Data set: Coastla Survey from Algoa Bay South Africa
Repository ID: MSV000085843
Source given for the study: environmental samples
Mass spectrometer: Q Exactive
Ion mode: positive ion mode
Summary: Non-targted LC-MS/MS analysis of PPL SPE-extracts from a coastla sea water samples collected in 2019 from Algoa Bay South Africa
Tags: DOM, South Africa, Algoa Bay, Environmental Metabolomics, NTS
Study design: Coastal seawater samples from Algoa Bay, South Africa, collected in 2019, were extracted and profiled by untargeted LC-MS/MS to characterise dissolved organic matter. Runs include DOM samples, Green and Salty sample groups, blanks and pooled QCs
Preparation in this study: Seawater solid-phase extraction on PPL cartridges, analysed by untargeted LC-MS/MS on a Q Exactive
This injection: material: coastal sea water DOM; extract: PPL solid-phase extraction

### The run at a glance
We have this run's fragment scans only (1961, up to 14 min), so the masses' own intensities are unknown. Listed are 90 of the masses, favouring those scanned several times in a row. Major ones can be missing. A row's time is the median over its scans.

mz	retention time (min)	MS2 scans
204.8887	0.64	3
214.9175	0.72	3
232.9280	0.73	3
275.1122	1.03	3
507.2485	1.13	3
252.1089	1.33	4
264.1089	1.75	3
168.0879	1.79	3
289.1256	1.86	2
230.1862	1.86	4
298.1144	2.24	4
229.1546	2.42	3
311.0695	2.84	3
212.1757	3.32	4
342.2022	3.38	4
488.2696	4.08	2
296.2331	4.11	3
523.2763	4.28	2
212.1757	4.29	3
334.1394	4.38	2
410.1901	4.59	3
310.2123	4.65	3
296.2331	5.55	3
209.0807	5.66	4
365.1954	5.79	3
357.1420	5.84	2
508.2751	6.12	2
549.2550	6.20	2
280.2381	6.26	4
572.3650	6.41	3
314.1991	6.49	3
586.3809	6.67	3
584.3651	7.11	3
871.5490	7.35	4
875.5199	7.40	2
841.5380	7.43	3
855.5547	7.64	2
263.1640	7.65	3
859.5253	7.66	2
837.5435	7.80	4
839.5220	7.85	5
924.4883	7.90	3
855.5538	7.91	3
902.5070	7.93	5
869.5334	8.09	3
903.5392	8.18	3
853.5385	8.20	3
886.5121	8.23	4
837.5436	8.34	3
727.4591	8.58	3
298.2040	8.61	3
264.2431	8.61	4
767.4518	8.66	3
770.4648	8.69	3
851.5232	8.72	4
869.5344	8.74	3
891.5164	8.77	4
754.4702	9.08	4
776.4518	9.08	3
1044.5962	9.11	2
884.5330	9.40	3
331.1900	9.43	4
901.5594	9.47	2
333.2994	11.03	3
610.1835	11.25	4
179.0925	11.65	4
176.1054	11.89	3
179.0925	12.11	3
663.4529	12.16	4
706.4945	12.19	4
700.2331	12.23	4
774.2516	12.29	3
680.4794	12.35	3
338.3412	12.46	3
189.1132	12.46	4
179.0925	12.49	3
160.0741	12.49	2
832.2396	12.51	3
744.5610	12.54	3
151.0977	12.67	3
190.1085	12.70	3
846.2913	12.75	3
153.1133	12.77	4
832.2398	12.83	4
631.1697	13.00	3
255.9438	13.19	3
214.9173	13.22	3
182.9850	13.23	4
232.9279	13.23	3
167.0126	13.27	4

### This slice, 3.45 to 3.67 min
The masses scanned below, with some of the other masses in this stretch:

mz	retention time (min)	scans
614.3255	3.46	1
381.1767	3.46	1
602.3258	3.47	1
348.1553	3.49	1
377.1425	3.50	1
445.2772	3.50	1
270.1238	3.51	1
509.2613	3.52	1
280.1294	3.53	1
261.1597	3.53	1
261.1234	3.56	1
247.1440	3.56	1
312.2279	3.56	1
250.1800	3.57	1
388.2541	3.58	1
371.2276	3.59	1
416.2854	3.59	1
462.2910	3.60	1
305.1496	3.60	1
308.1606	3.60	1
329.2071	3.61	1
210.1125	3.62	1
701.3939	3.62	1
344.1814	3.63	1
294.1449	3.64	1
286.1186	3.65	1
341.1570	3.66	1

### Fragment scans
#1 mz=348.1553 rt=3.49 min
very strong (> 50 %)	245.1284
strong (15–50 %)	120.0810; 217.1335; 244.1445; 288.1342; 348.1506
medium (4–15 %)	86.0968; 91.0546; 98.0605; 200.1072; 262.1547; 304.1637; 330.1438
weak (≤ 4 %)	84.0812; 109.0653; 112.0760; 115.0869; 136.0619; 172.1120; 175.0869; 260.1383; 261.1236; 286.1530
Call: Ion C17H22N3O5+, likely [M+H]+ of C17H21N3O5; structure open.
Assigned peaks: 86.0968 = C5H12N+; 91.0546 = C7H7+; 98.0605 = C5H8NO+; 120.0810 = C8H10N+; 200.1072 = C13H14NO+; 217.1335 = C13H17N2O+; 244.1445 = C14H18N3O+; 245.1284 = C14H17N2O2+; 262.1547 = C14H20N3O2+ (loss of C3H2O3); 288.1342 = C15H18N3O3+ (loss of C2H4O2)

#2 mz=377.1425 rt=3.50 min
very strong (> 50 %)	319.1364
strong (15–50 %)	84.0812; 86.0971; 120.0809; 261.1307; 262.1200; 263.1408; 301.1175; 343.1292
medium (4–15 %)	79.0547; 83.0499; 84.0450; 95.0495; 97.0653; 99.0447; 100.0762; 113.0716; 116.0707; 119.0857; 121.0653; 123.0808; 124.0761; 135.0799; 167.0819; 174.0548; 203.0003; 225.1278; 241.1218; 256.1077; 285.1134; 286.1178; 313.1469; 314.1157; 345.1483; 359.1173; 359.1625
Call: Fragments with one fitting formula: 167.0819 C8H11N2O2+, 124.0761 C7H10NO+, 123.0808 C8H11O+, 121.0653 C8H9O+, 120.0809 C8H10N+, 119.0857 C9H11+, 116.0707 C5H10NO2+, 113.0716 C5H9N2O+, 100.0762 C5H10NO+, 99.0447 C5H7O2+, 97.0653 C6H9O+, 95.0495 C6H7O+, 86.0971 C5H12N+, 84.0812 C5H10N+, 84.0450 C4H6NO+, 83.0499 C5H7O+, 79.0547 C6H7+. Commonly read as 120.0809 (phenylalanine immonium), 86.0971 (leucine or isoleucine immonium), 84.0812 (lysine or pipecolate immonium), though other structures fit.

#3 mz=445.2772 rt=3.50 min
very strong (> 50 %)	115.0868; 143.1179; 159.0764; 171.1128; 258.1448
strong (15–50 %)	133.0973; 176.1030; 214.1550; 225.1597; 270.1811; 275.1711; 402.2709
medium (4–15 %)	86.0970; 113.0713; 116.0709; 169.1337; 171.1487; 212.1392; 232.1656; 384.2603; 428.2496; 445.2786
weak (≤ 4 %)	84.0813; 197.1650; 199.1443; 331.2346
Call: Ion C19H37N6O6+, likely [M+H]+ of C19H36N6O6; structure open.
Assigned peaks: 86.0970 = C5H12N+; 113.0713 = C5H9N2O+; 115.0868 = C5H11N2O+; 116.0709 = C5H10NO2+; 133.0973 = C5H13N2O2+; 143.1179 = C7H15N2O+; 159.0764 = C6H11N2O3+; 169.1337 = C9H17N2O+; 171.1128 = C8H15N2O2+; 171.1487 = C9H19N2O+; 176.1030 = C6H14N3O3+; 212.1392 = C10H18N3O2+; 214.1550 = C10H20N3O2+; 225.1597 = C12H21N2O2+; 232.1656 = C10H22N3O3+; 258.1448 = C11H20N3O4+; 270.1811 = C13H24N3O3+; 275.1711 = C11H23N4O4+; 384.2603 = C18H34N5O4+ (loss of CH3NO2); 402.2709 = C18H36N5O5+ (loss of HNCO); 445.2786 = C19H37N6O6+ (precursor)

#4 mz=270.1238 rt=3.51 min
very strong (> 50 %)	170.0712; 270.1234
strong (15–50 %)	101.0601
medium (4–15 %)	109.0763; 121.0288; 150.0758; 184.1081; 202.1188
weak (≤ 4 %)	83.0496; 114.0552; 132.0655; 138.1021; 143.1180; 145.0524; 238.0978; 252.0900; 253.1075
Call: Tentative composition C15H16N3O2+.
Assigned peaks: 83.0496 = C5H7O+; 101.0601 = C5H9O2+; 109.0763 = C6H9N2+; 121.0288 = C7H5O2+; 138.1021 = C7H12N3+; 170.0712 = C10H8N3+; 270.1234 = C15H16N3O2+ (precursor)

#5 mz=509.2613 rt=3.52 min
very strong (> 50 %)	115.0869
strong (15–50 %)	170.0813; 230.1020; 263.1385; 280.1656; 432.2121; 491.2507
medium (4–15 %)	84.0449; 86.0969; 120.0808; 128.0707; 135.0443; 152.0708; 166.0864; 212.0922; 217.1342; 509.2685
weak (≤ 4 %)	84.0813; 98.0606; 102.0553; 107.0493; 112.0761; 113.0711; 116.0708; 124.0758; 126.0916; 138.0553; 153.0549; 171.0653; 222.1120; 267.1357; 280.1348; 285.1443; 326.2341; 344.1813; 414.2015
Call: Formula candidates: C24H37N4O8+, score 0.08. Fragments with one fitting formula: 170.0813 C8H12NO3+, 152.0708 C8H10NO2+, 128.0707 C6H10NO2+, 120.0808 C8H10N+, 115.0869 C5H11N2O+, 86.0969 C5H12N+, 84.0449 C4H6NO+.

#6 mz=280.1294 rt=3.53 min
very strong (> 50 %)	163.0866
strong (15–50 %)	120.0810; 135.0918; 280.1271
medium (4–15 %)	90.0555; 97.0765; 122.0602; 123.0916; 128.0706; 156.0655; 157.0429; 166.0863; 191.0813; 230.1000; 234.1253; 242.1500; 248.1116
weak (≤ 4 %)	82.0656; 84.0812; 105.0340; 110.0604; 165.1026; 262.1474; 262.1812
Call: Tentative composition C13H18N3O4+.
Assigned peaks: 90.0555 = C3H8NO2+; 97.0765 = C5H9N2+; 120.0810 = C8H10N+; 122.0602 = C7H8NO+; 123.0916 = C7H11N2+; 128.0706 = C6H10NO2+; 135.0918 = C8H11N2+; 156.0655 = C7H10NO3+; 163.0866 = C9H11N2O+; 166.0863 = C9H12NO2+; 191.0813 = C10H11N2O2+ (loss of C3H7NO2); 280.1271 = C13H18N3O4+ (precursor)

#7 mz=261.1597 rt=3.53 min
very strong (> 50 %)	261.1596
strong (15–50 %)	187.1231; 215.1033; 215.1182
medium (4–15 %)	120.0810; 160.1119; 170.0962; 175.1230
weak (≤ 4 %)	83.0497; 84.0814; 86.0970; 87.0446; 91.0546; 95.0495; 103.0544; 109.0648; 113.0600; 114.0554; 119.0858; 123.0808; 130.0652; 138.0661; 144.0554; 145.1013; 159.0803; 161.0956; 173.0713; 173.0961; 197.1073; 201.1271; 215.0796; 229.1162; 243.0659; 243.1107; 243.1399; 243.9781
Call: Ion C15H21N2O2+, likely [M+H]+ of C15H20N2O2; structure open.
Assigned peaks: 84.0814 = C5H10N+; 86.0970 = C5H12N+; 87.0446 = C4H7O2+; 91.0546 = C7H7+; 114.0554 = C5H8NO2+; 120.0810 = C8H10N+; 130.0652 = C9H8N+; 160.1119 = C11H14N+; 170.0962 = C12H12N+ (loss of C3H9NO2); 175.1230 = C11H15N2+ (loss of C4H6O2); 187.1231 = C12H15N2+ (loss of C3H6O2); 197.1073 = C13H13N2+; 215.1182 = C13H15N2O+ (loss of C2H6O); 261.1596 = C15H21N2O2+ (precursor)

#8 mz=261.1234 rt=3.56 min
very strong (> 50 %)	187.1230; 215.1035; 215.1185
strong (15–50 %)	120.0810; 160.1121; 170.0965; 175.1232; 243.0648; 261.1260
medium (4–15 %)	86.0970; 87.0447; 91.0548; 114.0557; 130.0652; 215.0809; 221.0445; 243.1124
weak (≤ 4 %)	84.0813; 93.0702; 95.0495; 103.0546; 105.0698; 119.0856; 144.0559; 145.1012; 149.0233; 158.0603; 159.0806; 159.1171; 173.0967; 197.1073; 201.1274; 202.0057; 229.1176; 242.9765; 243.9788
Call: Ion C14H17N2O3+, likely [M+H]+ of C14H16N2O3; structure open.
Assigned peaks: 86.0970 = C5H12N+; 87.0447 = C4H7O2+; 91.0548 = C7H7+; 114.0557 = C5H8NO2+; 120.0810 = C8H10N+; 130.0652 = C9H8N+; 160.1121 = C11H14N+; 170.0965 = C12H12N+ (loss of C2H5NO3); 175.1232 = C11H15N2+ (loss of C3H2O3); 187.1230 = C12H15N2+ (loss of C2H2O3); 215.1185 = C13H15N2O+ (loss of CH2O2); 261.1260 = C14H17N2O3+ (precursor)
Candidates for C14H16N2O3 [M+H]+, with the chance of each: cyclo(-L-Phe-D-6-Hyp), O=C1C(Cc2ccccc2)N=C(O)C2(O)CCCN12, p=27%; 3S-hydroxylcyclo(S-Pro-S-Phe), O=C1NC(Cc2ccccc2)C(=O)N2C(O)CCC12, p=9%; O=C(NC(Cc1ccccc1)C(=O)O)C1=NCCC1 (in silico), p=5%; none of these, p=59%

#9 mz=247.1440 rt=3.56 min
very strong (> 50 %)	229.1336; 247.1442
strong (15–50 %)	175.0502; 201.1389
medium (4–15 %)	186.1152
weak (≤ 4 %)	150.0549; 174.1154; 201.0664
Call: The ion is C14H19N2O2+.
Assigned peaks: 175.0502 = C9H7N2O2+ (loss of C5H12); 201.1389 = C13H17N2+ (loss of CH2O2); 229.1336 = C14H17N2O+ (loss of H2O); 247.1442 = C14H19N2O2+ (precursor)

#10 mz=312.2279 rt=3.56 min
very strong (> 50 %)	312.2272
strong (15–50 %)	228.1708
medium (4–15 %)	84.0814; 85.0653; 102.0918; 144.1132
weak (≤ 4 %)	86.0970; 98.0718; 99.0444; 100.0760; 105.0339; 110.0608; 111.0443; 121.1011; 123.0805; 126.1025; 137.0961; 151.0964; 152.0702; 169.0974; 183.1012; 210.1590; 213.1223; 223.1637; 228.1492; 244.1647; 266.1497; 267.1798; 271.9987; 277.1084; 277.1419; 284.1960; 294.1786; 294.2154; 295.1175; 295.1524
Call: Ion C16H30N3O3+, likely [M+H]+ of C16H29N3O3; structure open.
Assigned peaks: 84.0814 = C5H10N+; 85.0653 = C5H9O+; 86.0970 = C5H12N+; 98.0718 = C4H8N3+; 99.0444 = C5H7O2+; 100.0760 = C5H10NO+; 102.0918 = C5H12NO+; 105.0339 = C7H5O+; 110.0608 = C6H8NO+; 111.0443 = C6H7O2+; 121.1011 = C9H13+; 123.0805 = C8H11O+; 126.1025 = C6H12N3+; 137.0961 = C9H13O+; 144.1132 = C6H14N3O+; 152.0702 = C8H10NO2+; 169.0974 = C8H13N2O2+; 183.1012 = C10H15O3+; 228.1492 = C14H18N3+; 228.1708 = C11H22N3O2+ (loss of C5H8O); 312.2272 = C16H30N3O3+ (precursor)

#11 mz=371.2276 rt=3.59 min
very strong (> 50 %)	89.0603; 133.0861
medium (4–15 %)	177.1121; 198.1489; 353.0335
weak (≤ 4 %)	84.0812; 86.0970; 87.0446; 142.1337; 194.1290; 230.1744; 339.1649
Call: Likely Octaethylene glycol, OCCOCCOCCOCCOCCOCCOCCOCCO (C16H34O9, [M+H]+). Likely class: Organooxygen compounds.
Assigned peaks: 89.0603 = C4H9O2+ (piece *CCOCCO); 133.0861 = C6H13O3+ (piece *CCOCCOCCO); 177.1121 = C8H17O4+ (piece *CCOCCOCCOCCO)
Candidates for C16H34O9 [M+H]+, with the chance of each: Octaethylene glycol, OCCOCCOCCOCCOCCOCCOCCOCCO, p=90%; none of these, p=10%

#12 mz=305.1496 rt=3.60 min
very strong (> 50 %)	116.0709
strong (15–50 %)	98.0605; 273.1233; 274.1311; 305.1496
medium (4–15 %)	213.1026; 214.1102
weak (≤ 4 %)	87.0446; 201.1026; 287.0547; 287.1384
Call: Ion C16H21N2O4+, likely [M+H]+ of C16H20N2O4; structure open.
Assigned peaks: 98.0605 = C5H8NO+; 116.0709 = C5H10NO2+; 213.1026 = C13H13N2O+ (loss of C3H8O3); 273.1233 = C15H17N2O3+ (loss of CH4O); 274.1311 = C15H18N2O3+•; 305.1496 = C16H21N2O4+ (precursor)

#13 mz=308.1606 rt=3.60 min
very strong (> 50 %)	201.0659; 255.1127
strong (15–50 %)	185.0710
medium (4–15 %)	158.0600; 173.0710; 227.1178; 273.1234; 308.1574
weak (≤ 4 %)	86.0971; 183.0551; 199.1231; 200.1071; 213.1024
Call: Formula candidates: C15H22N3O4+, score 0.33.

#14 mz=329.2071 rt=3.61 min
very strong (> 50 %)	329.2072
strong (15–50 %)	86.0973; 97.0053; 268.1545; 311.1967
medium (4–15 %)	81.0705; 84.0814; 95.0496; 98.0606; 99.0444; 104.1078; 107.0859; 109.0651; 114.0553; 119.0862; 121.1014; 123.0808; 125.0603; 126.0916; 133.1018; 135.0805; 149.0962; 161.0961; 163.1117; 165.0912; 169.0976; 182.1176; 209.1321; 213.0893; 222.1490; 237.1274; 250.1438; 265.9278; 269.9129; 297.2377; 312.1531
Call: Losses from the precursor: H2O to 311.1967. Fragments with one fitting formula: 169.0976 C8H13N2O2+, 149.0962 C10H13O+, 135.0805 C9H11O+, 133.1018 C10H13+, 126.0916 C7H12NO+, 125.0603 C7H9O2+, 123.0808 C8H11O+, 121.1014 C9H13+, 119.0862 C9H11+, 114.0553 C5H8NO2+, 109.0651 C7H9O+, 107.0859 C8H11+, 104.1078 C5H14NO+, 99.0444 C5H7O2+, 98.0606 C5H8NO+, 95.0496 C6H7O+, 84.0814 C5H10N+, 81.0705 C6H9+. Commonly read as 104.1078 (choline), 84.0814 (lysine or pipecolate immonium), though other structures fit.

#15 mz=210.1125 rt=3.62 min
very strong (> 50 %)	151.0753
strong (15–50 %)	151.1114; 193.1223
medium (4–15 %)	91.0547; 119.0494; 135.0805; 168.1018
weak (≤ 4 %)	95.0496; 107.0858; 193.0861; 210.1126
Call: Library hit: CC(=O)NCCc1ccc(O)c(OC)c1; C11H15NO3; [M+H]+.
Assigned peaks: 91.0547 = C7H7+ benzyl/tropylium; 95.0496 = C6H7O+; 107.0858 = C8H11+; 119.0494 = C8H7O+ (loss of C3H9NO2); 135.0805 = C9H11O+ (loss of C2H5NO2); 151.0753 = C9H11O2+ (piece *CCc1ccc(O)c(OC)c1); 151.1114 = C10H15O+ (loss of CHNO2); 168.1018 = C9H14NO2+ (loss of C2H2O); 193.0861 = C11H13O3+ (loss of NH3); 210.1126 = C11H16NO3+ (precursor)

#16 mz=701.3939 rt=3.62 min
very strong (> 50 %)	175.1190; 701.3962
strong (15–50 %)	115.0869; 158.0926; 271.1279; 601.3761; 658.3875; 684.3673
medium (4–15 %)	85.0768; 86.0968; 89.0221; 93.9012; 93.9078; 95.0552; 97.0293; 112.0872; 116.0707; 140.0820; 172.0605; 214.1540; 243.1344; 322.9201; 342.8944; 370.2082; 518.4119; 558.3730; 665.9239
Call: Formula candidates: C38H50FN8O4+, score 0.20. Fragments with one fitting formula: 158.0926 C6H12N3O2+, 140.0820 C6H10N3O+, 116.0707 C5H10NO2+, 115.0869 C5H11N2O+, 112.0872 C5H10N3+, 86.0968 C5H12N+, 85.0768 C4H9N2+.

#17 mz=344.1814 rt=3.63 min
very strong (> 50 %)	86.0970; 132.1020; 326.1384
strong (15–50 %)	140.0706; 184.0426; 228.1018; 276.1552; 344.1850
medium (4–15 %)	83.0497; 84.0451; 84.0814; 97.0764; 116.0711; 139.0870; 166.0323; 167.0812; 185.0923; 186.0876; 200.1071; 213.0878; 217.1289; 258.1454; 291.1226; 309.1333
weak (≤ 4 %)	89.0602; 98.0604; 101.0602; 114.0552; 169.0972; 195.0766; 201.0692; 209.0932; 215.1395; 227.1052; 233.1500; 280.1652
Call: Ion C15H26N3O6+, likely [M+H]+ of C15H25N3O6; structure open.
Assigned peaks: 83.0497 = C5H7O+; 84.0451 = C4H6NO+; 84.0814 = C5H10N+; 86.0970 = C5H12N+; 97.0764 = C5H9N2+; 116.0711 = C5H10NO2+; 132.1020 = C6H14NO2+; 139.0870 = C7H11N2O+; 140.0706 = C7H10NO2+; 167.0812 = C8H11N2O2+; 185.0923 = C8H13N2O3+; 186.0876 = C7H12N3O3+; 200.1071 = C13H14NO+; 213.0878 = C9H13N2O4+; 228.1018 = C14H14NO2+; 258.1454 = C11H20N3O4+ (loss of C4H6O2); 276.1552 = C11H22N3O5+ (loss of C4H4O); 344.1850 = C15H26N3O6+ (precursor)

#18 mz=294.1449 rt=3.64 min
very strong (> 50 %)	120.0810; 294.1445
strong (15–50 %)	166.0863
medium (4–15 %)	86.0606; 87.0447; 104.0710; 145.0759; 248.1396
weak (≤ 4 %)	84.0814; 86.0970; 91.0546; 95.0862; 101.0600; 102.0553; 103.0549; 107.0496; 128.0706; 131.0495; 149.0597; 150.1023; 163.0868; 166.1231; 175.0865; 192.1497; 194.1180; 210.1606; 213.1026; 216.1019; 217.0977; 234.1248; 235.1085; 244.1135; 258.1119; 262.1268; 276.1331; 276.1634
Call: Ion C14H20N3O4+, likely [M+H]+ of C14H19N3O4; structure open. Likely class: Carboxylic acids and derivatives.
Assigned peaks: 84.0814 = C5H10N+; 86.0606 = C4H8NO+; 87.0447 = C4H7O2+; 91.0546 = C7H7+; 103.0549 = C8H7+; 104.0710 = C4H10NO2+; 120.0810 = C8H10N+; 131.0495 = C9H7O+; 145.0759 = C9H9N2+; 163.0868 = C9H11N2O+; 166.0863 = C9H12NO2+; 166.1231 = C10H16NO+; 192.1497 = C11H18N3+; 194.1180 = C11H16NO2+; 234.1248 = C12H16N3O2+ (loss of C2H4O2); 248.1396 = C13H18N3O2+ (loss of CH2O2); 294.1445 = C14H20N3O4+ (precursor)

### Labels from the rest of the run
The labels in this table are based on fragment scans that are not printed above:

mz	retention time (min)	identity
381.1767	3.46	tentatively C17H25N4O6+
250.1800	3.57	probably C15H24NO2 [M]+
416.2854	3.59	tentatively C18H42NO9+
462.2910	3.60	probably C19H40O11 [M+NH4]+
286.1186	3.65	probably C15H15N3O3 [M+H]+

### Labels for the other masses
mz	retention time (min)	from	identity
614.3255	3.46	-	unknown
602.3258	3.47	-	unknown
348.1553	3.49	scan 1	probably C17H21N3O5 [M+H]+
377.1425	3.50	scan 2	unknown
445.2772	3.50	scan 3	probably C19H36N6O6 [M+H]+
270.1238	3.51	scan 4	tentatively C15H16N3O2+
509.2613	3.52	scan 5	unknown
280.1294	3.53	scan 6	tentatively C13H18N3O4+
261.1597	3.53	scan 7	probably C15H20N2O2 [M+H]+
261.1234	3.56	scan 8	probably C14H16N2O3 [M+H]+
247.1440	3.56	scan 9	C14H19N2O2+
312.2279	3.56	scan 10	probably C16H29N3O3 [M+H]+
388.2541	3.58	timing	probably [M+NH4]+ of the molecule that gives 371.2276 (likely Octaethylene glycol), usually a lab contaminant
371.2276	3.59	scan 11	likely Octaethylene glycol, C16H34O9 [M+H]+, usually a lab contaminant
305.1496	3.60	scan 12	probably C16H20N2O4 [M+H]+
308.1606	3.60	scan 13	unknown
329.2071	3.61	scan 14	unknown
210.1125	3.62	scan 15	putatively COc1cc(CCNC(C)=O)ccc1O, C11H15NO3 [M+H]+
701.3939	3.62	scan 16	unknown
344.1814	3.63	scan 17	probably C15H25N3O6 [M+H]+
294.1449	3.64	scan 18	probably C14H19N3O4 [M+H]+
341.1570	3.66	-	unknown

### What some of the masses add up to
- At 3.59 min, 2 masses probably come from one molecule, likely Octaethylene glycol (C16H34O9), usually a lab contaminant: 371.2276 [M+H]+ and 388.2541 [M+NH4]+.